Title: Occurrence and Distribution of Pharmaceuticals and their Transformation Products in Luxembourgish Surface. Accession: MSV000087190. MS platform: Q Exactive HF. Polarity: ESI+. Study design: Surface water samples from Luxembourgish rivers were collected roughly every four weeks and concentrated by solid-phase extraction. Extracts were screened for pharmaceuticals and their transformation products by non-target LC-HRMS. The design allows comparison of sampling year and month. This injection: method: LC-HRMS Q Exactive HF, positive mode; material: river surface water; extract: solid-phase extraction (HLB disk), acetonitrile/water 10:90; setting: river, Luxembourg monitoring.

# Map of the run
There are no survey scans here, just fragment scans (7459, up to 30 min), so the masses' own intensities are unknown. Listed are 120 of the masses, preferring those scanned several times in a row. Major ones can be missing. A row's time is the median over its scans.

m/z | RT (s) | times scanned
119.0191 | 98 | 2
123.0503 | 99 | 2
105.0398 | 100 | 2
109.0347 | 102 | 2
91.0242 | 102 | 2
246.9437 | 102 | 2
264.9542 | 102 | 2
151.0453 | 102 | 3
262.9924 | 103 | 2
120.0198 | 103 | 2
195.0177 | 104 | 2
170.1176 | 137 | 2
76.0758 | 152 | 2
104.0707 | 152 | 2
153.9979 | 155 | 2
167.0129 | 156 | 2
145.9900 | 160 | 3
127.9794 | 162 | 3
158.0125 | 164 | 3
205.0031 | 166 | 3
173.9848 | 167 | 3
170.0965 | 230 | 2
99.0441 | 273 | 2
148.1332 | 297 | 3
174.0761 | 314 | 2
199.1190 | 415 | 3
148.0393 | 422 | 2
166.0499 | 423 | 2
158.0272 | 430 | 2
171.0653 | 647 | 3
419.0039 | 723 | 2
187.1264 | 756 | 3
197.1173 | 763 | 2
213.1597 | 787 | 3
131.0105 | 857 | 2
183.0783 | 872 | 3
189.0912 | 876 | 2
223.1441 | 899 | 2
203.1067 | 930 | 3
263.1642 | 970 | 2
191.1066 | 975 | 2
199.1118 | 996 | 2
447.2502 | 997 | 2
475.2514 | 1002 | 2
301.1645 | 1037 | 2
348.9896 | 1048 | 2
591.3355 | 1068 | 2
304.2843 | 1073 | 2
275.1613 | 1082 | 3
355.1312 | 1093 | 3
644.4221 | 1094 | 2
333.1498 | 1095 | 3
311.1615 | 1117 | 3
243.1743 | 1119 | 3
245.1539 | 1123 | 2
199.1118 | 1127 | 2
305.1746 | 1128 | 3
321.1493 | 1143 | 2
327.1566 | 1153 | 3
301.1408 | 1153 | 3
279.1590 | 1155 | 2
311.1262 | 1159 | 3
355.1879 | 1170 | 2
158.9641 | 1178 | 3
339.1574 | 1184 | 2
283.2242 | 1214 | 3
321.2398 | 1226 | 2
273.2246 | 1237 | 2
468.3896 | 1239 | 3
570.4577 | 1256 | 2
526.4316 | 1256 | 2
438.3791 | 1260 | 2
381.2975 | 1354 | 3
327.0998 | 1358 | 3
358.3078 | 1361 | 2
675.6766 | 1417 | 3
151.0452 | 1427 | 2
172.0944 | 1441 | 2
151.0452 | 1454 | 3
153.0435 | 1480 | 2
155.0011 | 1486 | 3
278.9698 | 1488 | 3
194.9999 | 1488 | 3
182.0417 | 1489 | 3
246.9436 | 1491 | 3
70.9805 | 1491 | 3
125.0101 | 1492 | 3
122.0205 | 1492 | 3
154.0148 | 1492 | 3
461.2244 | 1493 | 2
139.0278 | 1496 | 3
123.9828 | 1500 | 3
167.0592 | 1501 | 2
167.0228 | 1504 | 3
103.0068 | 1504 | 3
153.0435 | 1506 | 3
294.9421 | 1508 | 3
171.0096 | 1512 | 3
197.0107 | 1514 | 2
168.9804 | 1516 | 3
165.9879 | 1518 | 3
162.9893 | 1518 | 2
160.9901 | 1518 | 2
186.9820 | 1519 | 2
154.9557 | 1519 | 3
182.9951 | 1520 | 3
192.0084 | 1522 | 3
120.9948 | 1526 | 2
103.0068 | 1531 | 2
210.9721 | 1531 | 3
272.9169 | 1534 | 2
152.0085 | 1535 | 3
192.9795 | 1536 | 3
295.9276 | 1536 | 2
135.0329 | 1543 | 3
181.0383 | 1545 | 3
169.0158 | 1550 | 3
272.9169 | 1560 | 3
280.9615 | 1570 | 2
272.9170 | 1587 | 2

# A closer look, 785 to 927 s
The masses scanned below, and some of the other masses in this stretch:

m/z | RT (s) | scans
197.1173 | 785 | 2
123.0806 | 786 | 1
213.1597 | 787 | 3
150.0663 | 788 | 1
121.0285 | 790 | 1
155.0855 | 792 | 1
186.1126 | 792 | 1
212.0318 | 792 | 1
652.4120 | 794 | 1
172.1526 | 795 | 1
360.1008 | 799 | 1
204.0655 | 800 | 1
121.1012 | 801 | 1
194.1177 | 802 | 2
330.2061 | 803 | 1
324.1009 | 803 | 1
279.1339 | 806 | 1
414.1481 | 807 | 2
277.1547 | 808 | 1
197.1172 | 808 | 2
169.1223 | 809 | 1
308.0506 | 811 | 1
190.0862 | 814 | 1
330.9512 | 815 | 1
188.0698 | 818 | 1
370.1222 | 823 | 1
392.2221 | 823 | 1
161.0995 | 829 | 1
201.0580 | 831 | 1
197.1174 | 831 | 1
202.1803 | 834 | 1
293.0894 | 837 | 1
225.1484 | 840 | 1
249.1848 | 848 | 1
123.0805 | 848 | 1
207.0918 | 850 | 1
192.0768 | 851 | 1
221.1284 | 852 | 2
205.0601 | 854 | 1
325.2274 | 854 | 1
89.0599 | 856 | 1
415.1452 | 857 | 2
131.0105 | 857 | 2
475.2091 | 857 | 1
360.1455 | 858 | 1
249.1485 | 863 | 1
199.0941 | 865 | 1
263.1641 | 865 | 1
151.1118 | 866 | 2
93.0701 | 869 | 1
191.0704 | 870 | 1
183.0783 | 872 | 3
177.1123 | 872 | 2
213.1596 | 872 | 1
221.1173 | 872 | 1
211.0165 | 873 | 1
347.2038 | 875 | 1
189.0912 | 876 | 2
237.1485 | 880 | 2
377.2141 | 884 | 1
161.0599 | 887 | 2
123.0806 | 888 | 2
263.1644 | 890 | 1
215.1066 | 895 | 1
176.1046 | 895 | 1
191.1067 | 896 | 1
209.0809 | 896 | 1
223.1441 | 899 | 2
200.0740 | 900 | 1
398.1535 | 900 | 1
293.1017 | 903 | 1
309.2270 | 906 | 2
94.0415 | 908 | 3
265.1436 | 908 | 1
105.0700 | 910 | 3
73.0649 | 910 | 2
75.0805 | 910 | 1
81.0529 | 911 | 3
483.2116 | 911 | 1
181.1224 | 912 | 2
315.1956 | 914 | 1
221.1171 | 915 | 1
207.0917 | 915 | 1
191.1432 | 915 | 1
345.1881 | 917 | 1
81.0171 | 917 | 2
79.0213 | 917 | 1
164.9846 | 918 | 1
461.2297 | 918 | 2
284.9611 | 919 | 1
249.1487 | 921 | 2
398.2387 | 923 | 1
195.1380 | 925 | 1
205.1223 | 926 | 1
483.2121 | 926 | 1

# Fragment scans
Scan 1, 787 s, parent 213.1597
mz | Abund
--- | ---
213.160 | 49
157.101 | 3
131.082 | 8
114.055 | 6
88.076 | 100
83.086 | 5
Ion C11H21N2O2+, likely [M+H]+ of C11H20N2O2; structure open. Estimated probability 0.96. Class: Oxazinanes.
Ranked candidates for C11H20N2O2 [M+H]+:
N-cyclohexylmorpholine-4-carboxamide, O=C(NC1CCCCC1)N1CCOCC1, p=0.24
none of these, p=0.76
Peak assignments:
83.086 C6H11+
88.076 C4H10NO+
114.055 C5H8NO2+ (loss of C6H13N)
131.082 C5H11N2O2+ (loss of C6H10)
213.160 C11H21N2O2+ (precursor)

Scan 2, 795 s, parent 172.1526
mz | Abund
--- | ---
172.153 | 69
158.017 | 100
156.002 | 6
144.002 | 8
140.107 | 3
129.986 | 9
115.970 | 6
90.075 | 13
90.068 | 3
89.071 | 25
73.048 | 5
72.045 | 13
Best ion formula, uncertain: C9H19N2O+. The selected precursor is its M+1 isotope peak.

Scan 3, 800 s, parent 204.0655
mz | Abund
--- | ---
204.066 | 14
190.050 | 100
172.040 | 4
Ion C11H10NO3+, likely [M+H]+ of C11H9NO3; structure open. Estimated probability 0.71.
Peak assignments:
190.050 C10H8NO3+ (loss of CH2)
204.066 C11H10NO3+ (precursor)

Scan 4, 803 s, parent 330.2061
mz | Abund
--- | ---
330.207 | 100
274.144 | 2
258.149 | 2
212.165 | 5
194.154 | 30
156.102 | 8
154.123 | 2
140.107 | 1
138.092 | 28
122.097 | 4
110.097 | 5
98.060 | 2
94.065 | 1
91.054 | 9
Ion C20H28NO3+, likely [M]+ of C20H28NO3; structure open. Estimated probability 0.72.
Ranked candidates for C20H28NO3 [M]+:
CCCC[N+]1(C)C2CC(OC(=O)Cc3ccccc3)CC1C1OC12, p=0.10
CC(C)C[N+]1(C)C2CC(OC(=O)Cc3ccccc3)CC1C1OC12 (in silico), p=0.06
none of these, p=0.84
Peak assignments:
91.054 C7H7+
94.065 C6H8N+
98.060 C5H8NO+
110.097 C7H12N+
122.097 C8H12N+
138.092 C8H12NO+
154.123 C9H16NO+
156.102 C8H14NO2+
194.154 C12H20NO+
212.165 C12H22NO2+
258.149 C16H20NO2+ (loss of C4H8O)
274.144 C16H20NO3+ (loss of C4H8)
330.207 C20H28NO3+ (precursor)

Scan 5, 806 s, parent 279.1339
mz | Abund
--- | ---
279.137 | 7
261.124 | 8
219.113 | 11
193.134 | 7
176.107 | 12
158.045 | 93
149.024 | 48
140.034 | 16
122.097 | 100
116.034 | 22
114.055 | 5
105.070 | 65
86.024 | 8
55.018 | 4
Best ion formula, uncertain: C14H19N2O4+. This spectrum alone may not be enough to confirm it. Estimated probability 0.61.
Peak assignments:
55.018 C3H3O+
86.024 C3H4NO2+
105.070 C8H9+
114.055 C5H8NO2+
116.034 C4H6NO3+
122.097 C8H12N+
140.034 C6H6NO3+
149.024 C8H5O3+
158.045 C6H8NO4+
176.107 C11H14NO+
193.134 C11H17N2O+ (loss of C3H2O3)
219.113 C12H15N2O2+ (loss of C2H4O2)
261.124 C14H17N2O3+ (loss of H2O)
279.137 C14H19N2O4+ (precursor)

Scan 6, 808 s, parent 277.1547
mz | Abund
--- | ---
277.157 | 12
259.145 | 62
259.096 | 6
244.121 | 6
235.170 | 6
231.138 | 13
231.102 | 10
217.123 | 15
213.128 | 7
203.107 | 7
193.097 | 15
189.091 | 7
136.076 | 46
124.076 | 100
Best ion formula, uncertain: C15H21N2O3+. Another ion of the same compound would help confirm this. Estimated probability 0.71.
Peak assignments:
124.076 C7H10NO+
136.076 C8H10NO+
189.091 C12H13O2+ (loss of C3H8N2O)
193.097 C10H13N2O2+ (loss of C5H8O)
203.107 C13H15O2+ (loss of C2H6N2O)
217.123 C14H17O2+ (loss of CH4N2O)
231.102 C14H15O3+ (loss of CH6N2)
259.145 C15H19N2O2+ (loss of H2O)
277.157 C15H21N2O3+ (precursor)

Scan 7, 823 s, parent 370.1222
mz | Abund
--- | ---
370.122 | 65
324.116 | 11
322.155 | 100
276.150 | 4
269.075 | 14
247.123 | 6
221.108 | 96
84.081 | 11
Ion C19H20N3O3S+, likely [M+H]+ of C19H19N3O3S; structure open. Estimated probability 0.97. Class: Benzothiazepines.
Ranked candidates for C19H19N3O3S [M+H]+:
O=C(O)CN1CCN(C2=Nc3ccccc3S(=O)c3ccccc32)CC1 (in silico), p=0.22
none of these, p=0.78
Peak assignments:
84.081 C5H10N+
221.108 C15H13N2+
247.123 C17H15N2+
269.075 C15H13N2OS+
276.150 C18H18N3+ (loss of CH2O3S)
322.155 C19H20N3O2+ (loss of OS)
324.116 C18H18N3OS+ (loss of CH2O2)
370.122 C19H20N3O3S+ (precursor)

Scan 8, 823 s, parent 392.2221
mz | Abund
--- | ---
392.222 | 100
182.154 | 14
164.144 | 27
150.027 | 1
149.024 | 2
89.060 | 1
Putatively Trospium (C25H30NO3, [M]+): O=C(OC1CC2CCC(C1)[N+]21CCCC1)C(O)(c1ccccc1)c1ccccc1. Belongs to Benzenoids / Benzene and substituted derivatives.
Peak assignments:
149.024 C8H5O3+
164.144 C11H18N+
182.154 C11H20NO+
392.222 C25H30NO3+ (precursor)

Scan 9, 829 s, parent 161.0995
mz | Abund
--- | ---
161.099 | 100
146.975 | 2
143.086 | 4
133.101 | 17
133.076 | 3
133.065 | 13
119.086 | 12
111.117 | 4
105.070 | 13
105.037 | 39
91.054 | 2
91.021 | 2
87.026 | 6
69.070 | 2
Ion formula C8H17OS+; adduct and structure open.

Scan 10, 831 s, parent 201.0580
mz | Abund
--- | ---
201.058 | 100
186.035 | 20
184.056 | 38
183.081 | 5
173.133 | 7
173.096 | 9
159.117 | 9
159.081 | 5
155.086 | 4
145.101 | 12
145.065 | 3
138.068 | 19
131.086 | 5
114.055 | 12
Ion C9H13O3S+, likely [M+H]+ of C9H12O3S; structure open. A better scan would help confirm this. Estimated probability 0.91.
Ranked candidates for C9H12O3S [M+H]+:
1,4-dimethoxy-2-methylsulfinylbenzene, COc1ccc(OC)c(S(C)=O)c1, p=0.06
1,2-dimethoxy-4-methylsulfinylbenzene, COc1ccc(S(C)=O)cc1OC, p=0.06
none of these, p=0.88
Peak assignments:
138.068 C8H10O2+•
184.056 C9H12O2S+•
186.035 C8H10O3S+•
201.058 C9H13O3S+ (precursor)

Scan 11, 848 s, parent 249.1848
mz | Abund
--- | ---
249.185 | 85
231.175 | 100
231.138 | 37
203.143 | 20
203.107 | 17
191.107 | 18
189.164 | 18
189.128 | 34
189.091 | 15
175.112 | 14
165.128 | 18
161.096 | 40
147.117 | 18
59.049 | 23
Ion C16H25O2+, likely [M+H]+ of C16H24O2; structure open. Estimated probability 0.76.
Peak assignments:
59.049 C3H7O+
147.117 C11H15+
161.096 C11H13O+ (loss of C5H12O)
165.128 C11H17O+ (loss of C5H8O)
175.112 C12H15O+ (loss of C4H10O)
189.128 C13H17O+ (loss of C3H8O)
189.164 C14H21+ (loss of C2H4O2)
191.107 C12H15O2+ (loss of C4H10)
203.143 C14H19O+ (loss of C2H6O)
231.175 C16H23O+ (loss of H2O)
249.185 C16H25O2+ (precursor)

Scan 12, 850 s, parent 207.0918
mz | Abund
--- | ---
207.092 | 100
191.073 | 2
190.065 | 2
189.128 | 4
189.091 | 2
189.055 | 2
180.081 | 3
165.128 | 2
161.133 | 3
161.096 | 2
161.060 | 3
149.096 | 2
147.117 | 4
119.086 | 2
Best ion formula, uncertain: C14H11N2+. This spectrum alone may not be enough to confirm it.

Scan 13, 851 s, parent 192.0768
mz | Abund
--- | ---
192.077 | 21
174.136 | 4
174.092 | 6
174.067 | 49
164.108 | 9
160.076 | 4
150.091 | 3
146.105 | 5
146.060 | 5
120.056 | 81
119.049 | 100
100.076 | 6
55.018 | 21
Ion C9H10N3O2+, likely [M+H]+ of C9H9N3O2; structure open. Estimated probability 0.96.
Ranked candidates for C9H9N3O2 [M+H]+:
3-(benzotriazol-1-yl)propanoic acid, O=C(O)CCn1nnc2ccccc21, p=0.10
none of these, p=0.90
Peak assignments:
55.018 C3H3O+
119.049 C8H7O+ (loss of CH3N3O)
120.056 C6H6N3+ (loss of C3H4O2)
174.067 C9H8N3O+ (loss of H2O)
192.077 C9H10N3O2+ (precursor)

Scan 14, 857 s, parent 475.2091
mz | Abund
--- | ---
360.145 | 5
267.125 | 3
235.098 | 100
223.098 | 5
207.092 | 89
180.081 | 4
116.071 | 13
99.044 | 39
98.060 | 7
Ion C25H27N6O4+, likely [M+H]+ of C25H26N6O4; structure open. Estimated probability 0.94.
Peak assignments:
98.060 C5H8NO+
99.044 C5H7O2+
116.071 C5H10NO2+
207.092 C14H11N2+
223.098 C13H11N4+
360.145 C20H18N5O2+

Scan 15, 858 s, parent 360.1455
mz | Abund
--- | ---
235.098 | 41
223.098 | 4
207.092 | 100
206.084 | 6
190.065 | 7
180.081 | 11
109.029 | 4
Ion C20H18N5O2+, likely [M+H]+ of C20H17N5O2; structure open. Estimated probability 0.92. Class: Benzene and substituted derivatives.
Peak assignments:
180.081 C13H10N+
190.065 C14H8N+
207.092 C14H11N2+
223.098 C13H11N4+
235.098 C14H11N4+

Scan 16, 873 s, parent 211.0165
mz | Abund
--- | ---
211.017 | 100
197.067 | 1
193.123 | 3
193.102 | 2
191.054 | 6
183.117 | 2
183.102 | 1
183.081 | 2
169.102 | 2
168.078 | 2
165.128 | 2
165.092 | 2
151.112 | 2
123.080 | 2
No confident match or formula.

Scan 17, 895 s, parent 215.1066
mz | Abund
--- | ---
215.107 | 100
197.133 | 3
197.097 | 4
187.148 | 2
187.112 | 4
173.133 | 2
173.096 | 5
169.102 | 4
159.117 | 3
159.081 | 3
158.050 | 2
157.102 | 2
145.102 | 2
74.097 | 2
Ion formula C14H15O2+; adduct and structure open. Estimated probability 1.00.
Peak assignments:
145.102 C11H13+ (loss of C3H2O2)
157.102 C12H13+ (loss of C2H2O2)
159.081 C11H11O+ (loss of C3H4O)
159.117 C12H15+ (loss of C2O2)
169.102 C13H13+ (loss of CH2O2)
173.096 C12H13O+ (loss of C2H2O)
187.112 C13H15O+ (loss of CO)
197.097 C14H13O+ (loss of H2O)
215.107 C14H15O2+ (precursor)

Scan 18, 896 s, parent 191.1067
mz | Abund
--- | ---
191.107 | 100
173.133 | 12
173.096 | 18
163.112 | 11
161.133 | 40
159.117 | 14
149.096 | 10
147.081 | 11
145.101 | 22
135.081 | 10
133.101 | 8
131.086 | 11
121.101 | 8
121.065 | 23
Ion formula C12H15O2+; adduct and structure open. Estimated probability 1.00.
Peak assignments:
121.065 C8H9O+ (loss of C4H6O)
121.101 C9H13+ (loss of C3H2O2)
131.086 C10H11+ (loss of C2H4O2)
133.101 C10H13+ (loss of C2H2O2)
135.081 C9H11O+ (loss of C3H4O)
145.101 C11H13+ (loss of CH2O2)
147.081 C10H11O+ (loss of C2H4O)
149.096 C10H13O+ (loss of C2H2O)
163.112 C11H15O+ (loss of CO)
173.096 C12H13O+ (loss of H2O)
191.107 C12H15O2+ (precursor)

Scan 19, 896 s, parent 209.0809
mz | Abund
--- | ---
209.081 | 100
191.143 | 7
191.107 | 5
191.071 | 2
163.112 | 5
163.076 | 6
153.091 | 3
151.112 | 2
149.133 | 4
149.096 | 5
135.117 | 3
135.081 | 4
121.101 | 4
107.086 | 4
Ion formula C11H13O4+; adduct and structure open. Estimated probability 1.00.
Ranked candidates for C11H14O5 [M+H-H2O]+:
Genipin, COC(=O)C1=COC(O)C2C(CO)=CCC12, p=0.18
none of these, p=0.82
Peak assignments:
107.086 C8H11+
121.101 C9H13+ (loss of C2O4)
135.081 C9H11O+ (loss of C2H2O3)
153.091 C9H13O2+ (loss of C2O2)
163.076 C10H11O2+ (loss of CH2O2)
191.071 C11H11O3+ (loss of H2O)
209.081 C11H13O4+ (precursor)

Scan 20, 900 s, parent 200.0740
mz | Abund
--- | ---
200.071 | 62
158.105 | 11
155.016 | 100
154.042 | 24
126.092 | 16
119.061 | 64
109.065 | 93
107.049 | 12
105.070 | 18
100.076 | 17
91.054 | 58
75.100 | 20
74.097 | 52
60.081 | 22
Ion C9H14NO2S+, likely [M+H]+ of C9H13NO2S; structure open. Estimated probability 0.97. Class: Benzene and substituted derivatives.
Peak assignments:
60.081 C3H10N+
91.054 C7H7+
100.076 C5H10NO+ (loss of C4H4OS)
105.070 C8H9+ (loss of CH5NO2S)
107.049 C7H7O+ (loss of C2H7NOS)
109.065 C7H9O+ (loss of C2H5NOS)
126.092 C7H12NO+ (loss of C2H2OS)
155.016 C7H7O2S+ (loss of C2H7N)

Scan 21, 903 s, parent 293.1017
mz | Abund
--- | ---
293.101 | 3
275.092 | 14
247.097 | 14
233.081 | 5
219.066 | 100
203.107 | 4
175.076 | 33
Ion formula C15H17O6+; adduct and structure open. Estimated probability 1.00.
Peak assignments:
175.076 C11H11O2+
203.107 C13H15O2+ (loss of C2H2O4)
219.066 C12H11O4+ (loss of C3H6O2)
233.081 C13H13O4+ (loss of C2H4O2)
247.097 C14H15O4+ (loss of CH2O2)
275.092 C15H15O5+ (loss of H2O)
293.101 C15H17O6+ (precursor)

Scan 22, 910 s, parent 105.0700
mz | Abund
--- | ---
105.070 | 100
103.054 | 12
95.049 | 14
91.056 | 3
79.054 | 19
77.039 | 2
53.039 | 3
Ion formula C8H9+; adduct and structure open.

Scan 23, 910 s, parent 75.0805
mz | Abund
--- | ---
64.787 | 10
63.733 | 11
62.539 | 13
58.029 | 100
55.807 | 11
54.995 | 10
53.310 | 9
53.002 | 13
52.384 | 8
Best ion formula, uncertain: C4H11O+.

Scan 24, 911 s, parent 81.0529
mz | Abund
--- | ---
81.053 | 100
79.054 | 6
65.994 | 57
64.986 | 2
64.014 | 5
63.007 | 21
Best ion formula, uncertain: C5H6N+. The selected precursor is its M+1 isotope peak.

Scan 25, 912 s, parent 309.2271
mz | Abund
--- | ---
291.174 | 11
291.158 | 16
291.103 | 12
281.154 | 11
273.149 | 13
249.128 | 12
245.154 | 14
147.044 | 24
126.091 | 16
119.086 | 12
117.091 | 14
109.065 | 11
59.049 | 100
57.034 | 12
Best ion formula, uncertain: C15H33O6+. Estimated probability 0.57.
Ranked candidates for C15H32O6 [M+H]+:
PPG (5), CC(O)COC(C)COC(C)COC(C)COC(C)CO, p=0.42
1,2,3-Tris((1-ethoxy)ethoxy)propane, CCOC(C)OCC(COC(C)OCC)OC(C)OCC, p=0.03
none of these, p=0.55
Peak assignments:
57.034 C3H5O+
59.049 C3H7O+
109.065 C7H9O+
117.091 C6H13O2+
119.086 C9H11+

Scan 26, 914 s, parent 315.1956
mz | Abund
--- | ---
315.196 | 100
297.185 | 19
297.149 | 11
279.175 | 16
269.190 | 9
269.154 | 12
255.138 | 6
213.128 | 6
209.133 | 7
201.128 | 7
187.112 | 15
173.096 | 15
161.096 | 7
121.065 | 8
Ion formula C20H27O3+; adduct and structure open. Estimated probability 1.00.
Peak assignments:
121.065 C8H9O+
161.096 C11H13O+
173.096 C12H13O+
187.112 C13H15O+
201.128 C14H17O+
209.133 C16H17+
213.128 C15H17O+
255.138 C17H19O2+ (loss of C3H8O)
269.154 C18H21O2+ (loss of C2H6O)
269.190 C19H25O+ (loss of CH2O2)
279.175 C20H23O+ (loss of 2 H2O)
297.185 C20H25O2+ (loss of H2O)
315.196 C20H27O3+ (precursor)

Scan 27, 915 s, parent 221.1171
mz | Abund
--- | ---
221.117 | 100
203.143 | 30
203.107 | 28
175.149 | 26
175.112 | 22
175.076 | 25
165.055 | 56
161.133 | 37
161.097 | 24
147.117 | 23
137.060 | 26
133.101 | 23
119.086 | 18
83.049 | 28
Ion C13H17O3+, likely [M+H]+ of C13H16O3; structure open. Estimated probability 0.84.
Peak assignments:
83.049 C5H7O+
119.086 C9H11+
133.101 C10H13+ (loss of C3H4O3)
137.060 C8H9O2+ (loss of C5H8O)
147.117 C11H15+ (loss of C2H2O3)
161.097 C11H13O+ (loss of C2H4O2)
165.055 C9H9O3+ (loss of C4H8)
175.076 C11H11O2+ (loss of C2H6O)
175.112 C12H15O+ (loss of CH2O2)
203.107 C13H15O2+ (loss of H2O)
221.117 C13H17O3+ (precursor)

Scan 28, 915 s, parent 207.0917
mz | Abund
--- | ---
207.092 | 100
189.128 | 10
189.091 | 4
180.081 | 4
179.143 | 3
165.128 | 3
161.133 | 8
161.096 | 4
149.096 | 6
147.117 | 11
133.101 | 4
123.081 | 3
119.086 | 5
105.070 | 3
Best ion formula, uncertain: C14H11N2+. This spectrum alone may not be enough to confirm it.

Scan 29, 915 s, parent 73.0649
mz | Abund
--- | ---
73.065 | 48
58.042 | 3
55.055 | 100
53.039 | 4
Ion C4H9O+, likely [M+H]+ of C4H8O; structure open. Estimated probability 0.95. Class: Organooxygen compounds.
Ranked candidates for C4H8O [M+H]+:
Butanone, CCC(C)=O, p=0.47
2-methylpropanal, CC(C)C=O, p=0.11
none of these, p=0.42
Peak assignments:
55.055 C4H7+ (loss of H2O)
73.065 C4H9O+ (precursor)

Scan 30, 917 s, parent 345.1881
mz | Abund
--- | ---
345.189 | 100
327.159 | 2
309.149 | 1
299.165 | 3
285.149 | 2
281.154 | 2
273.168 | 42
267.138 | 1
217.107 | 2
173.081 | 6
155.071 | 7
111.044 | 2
Ion C15H30NaO7+, likely [M+Na]+ of C15H30O7; structure open. Estimated probability 0.93.
Ranked candidates for C15H30O7 [M+Na]+:
CCCCOCCOCCOCCOCCOCCC(=O)O, p=0.45
CC(O)COC(C)COC(C)COC(C)COCCC(=O)O, p=0.04
CC(O)COC(C)COC(C)COC(C)COC(C)C(=O)O (in silico), p=0.03
CC(C)COCCOCCOCCOCCOCCC(=O)O (in silico), p=0.03
none of these, p=0.45
Peak assignments:
155.071 C8H11O3+
173.081 C8H13O4+
217.107 C10H17O5+
273.168 C12H26NaO5+ (loss of C3H4O2)
345.189 C15H30NaO7+ (precursor)

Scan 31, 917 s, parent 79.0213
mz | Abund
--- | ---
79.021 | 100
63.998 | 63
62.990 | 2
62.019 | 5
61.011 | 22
[M+H]+ of C2H6OS: Dimethyl sulfoxide, C[S+](C)[O-]. Estimated probability 0.90.
Ranked candidates for C2H6OS [M+H]+:
Dimethyl sulfoxide, C[S+](C)[O-], p=0.90
none of these, p=0.10
Peak assignments:
61.011 C2H5S+ (loss of H2O)
79.021 C2H7OS+ (precursor)

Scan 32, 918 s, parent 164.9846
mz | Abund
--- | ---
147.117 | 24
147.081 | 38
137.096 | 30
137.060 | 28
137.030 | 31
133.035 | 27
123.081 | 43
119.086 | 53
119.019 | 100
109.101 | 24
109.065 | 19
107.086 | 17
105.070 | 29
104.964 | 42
Reads as iron adduct ion (FeC3H9O4+). A better scan would help confirm this. Estimated probability 0.95.

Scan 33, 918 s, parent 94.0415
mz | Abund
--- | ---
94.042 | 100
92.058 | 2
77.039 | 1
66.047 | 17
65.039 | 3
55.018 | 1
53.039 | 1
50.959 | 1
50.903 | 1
Mass differences fit CO to 66.047. Low-mass fragments fit 65.039 C5H5+, 55.018 C3H3O+, 53.039 C4H5+.

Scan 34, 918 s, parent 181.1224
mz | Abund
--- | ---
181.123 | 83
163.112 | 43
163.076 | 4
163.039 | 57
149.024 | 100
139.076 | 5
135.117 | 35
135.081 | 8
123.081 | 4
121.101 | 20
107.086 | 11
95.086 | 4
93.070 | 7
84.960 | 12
Ion formula C11H17O2+; adduct and structure open.

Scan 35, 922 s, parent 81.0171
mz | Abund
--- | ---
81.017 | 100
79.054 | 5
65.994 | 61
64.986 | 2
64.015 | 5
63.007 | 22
Mass differences fit H2O to 63.007.

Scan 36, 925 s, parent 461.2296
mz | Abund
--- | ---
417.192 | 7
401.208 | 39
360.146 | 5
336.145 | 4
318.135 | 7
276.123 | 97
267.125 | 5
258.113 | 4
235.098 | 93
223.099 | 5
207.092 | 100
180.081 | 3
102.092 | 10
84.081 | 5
Ion C25H29N6O3+, likely [M+H]+ of C25H28N6O3; structure open. Estimated probability 0.80.
Peak assignments:
84.081 C5H10N+
102.092 C5H12NO+
207.092 C14H11N2+
223.099 C13H11N4+
235.098 C14H11N4+
258.113 C15H16NO3+
267.125 C15H15N4O+
276.123 C13H16N4O3+•
318.135 C18H16N5O+
360.146 C20H18N5O2+
401.208 C23H25N6O+ (loss of C2H4O2)
417.192 C24H25N4O3+ (loss of CH4N2)

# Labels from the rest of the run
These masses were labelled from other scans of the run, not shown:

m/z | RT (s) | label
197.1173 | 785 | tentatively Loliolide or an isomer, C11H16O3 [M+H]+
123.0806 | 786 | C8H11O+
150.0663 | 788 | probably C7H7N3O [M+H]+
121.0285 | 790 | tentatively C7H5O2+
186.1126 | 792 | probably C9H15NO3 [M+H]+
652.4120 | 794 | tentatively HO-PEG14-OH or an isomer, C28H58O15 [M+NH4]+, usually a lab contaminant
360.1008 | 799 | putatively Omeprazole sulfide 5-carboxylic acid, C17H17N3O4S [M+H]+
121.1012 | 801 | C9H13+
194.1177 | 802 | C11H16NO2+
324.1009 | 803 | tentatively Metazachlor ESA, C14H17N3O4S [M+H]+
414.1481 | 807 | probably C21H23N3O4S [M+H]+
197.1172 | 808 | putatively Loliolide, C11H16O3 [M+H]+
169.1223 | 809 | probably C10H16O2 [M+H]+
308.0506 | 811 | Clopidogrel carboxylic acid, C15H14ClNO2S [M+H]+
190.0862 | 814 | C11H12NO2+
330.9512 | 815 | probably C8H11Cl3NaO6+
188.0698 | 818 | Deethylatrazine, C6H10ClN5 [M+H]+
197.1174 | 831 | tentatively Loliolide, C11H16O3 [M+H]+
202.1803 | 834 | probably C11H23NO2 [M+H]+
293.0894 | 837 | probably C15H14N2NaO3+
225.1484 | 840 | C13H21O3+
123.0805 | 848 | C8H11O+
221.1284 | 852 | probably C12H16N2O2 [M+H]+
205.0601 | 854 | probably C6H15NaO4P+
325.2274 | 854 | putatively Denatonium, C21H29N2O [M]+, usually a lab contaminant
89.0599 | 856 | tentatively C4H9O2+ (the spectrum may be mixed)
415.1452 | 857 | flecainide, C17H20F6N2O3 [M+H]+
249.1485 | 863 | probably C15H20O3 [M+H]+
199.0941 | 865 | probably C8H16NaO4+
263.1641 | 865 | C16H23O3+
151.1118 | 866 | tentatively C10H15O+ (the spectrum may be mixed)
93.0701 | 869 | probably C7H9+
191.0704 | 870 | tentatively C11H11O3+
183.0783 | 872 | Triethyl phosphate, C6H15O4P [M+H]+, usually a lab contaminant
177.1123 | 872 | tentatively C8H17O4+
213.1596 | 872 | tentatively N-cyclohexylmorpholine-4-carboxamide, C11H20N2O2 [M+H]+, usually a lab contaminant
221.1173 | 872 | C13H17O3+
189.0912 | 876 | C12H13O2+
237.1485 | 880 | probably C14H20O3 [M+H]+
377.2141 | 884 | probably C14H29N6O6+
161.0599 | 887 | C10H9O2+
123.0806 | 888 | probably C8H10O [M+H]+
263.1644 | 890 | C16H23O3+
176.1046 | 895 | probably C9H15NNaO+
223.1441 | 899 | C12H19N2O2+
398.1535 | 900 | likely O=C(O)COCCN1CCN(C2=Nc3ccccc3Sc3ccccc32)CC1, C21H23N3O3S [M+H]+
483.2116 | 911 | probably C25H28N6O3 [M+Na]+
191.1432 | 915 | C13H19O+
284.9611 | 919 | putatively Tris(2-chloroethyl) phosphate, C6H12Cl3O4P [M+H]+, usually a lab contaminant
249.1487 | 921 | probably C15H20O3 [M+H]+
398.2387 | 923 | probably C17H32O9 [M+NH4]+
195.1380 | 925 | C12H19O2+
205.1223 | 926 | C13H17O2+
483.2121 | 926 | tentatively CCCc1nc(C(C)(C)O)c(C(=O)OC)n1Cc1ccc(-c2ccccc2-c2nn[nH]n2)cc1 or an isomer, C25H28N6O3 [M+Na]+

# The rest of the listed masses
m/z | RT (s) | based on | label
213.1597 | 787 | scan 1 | probably C11H20N2O2 [M+H]+
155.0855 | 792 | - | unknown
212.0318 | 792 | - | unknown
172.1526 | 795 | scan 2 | perhaps an isotope peak of C9H19N2O+
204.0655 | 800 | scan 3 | probably C11H9NO3 [M+H]+
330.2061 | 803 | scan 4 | probably C20H28NO3 [M]+
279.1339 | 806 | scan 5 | tentatively C14H19N2O4+
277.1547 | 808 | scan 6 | tentatively C15H21N2O3+
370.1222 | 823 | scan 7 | probably C19H19N3O3S [M+H]+
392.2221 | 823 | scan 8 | putatively Trospium, C25H30NO3 [M]+
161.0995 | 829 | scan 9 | probably C8H17OS+
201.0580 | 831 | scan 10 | probably C9H12O3S [M+H]+
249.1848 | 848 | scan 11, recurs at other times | probably C16H24O2 [M+H]+ (perhaps background, or a peak's tail)
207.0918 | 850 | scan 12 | tentatively C14H11N2+
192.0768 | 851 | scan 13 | probably C9H9N3O2 [M+H]+
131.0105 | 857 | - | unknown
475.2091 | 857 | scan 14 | probably C25H26N6O4 [M+H]+
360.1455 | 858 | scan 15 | probably C20H17N5O2 [M+H]+
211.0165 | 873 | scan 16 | unknown
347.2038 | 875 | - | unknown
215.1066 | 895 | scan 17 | C14H15O2+
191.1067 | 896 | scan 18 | C12H15O2+
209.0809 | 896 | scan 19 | C11H13O4+
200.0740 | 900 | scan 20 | probably C9H13NO2S [M+H]+
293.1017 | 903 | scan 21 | C15H17O6+
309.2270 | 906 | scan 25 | tentatively C15H33O6+
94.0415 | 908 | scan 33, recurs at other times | unknown (perhaps background, or a peak's tail)
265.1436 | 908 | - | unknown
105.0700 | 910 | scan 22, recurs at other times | probably C8H9+ (perhaps background, or a peak's tail)
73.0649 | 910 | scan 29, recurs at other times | probably C4H8O [M+H]+ (perhaps background, or a peak's tail)
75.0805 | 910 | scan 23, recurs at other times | tentatively C4H11O+ (perhaps background, or a peak's tail)
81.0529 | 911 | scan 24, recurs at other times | perhaps an isotope peak of C5H6N+ (perhaps background, or a peak's tail)
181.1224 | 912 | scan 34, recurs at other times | probably C11H17O2+ (perhaps background, or a peak's tail)
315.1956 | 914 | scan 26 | C20H27O3+
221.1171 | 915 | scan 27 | probably C13H16O3 [M+H]+
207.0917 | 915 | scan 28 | tentatively C14H11N2+
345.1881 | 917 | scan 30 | probably C15H30O7 [M+Na]+
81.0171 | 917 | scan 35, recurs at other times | unknown (perhaps background, or a peak's tail)
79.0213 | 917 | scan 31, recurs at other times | Dimethyl sulfoxide, C2H6OS [M+H]+, usually a lab contaminant (perhaps background, or a peak's tail)
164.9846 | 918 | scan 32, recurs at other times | probably an iron adduct ion (perhaps background, or a peak's tail)
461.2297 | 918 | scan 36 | probably C25H28N6O3 [M+H]+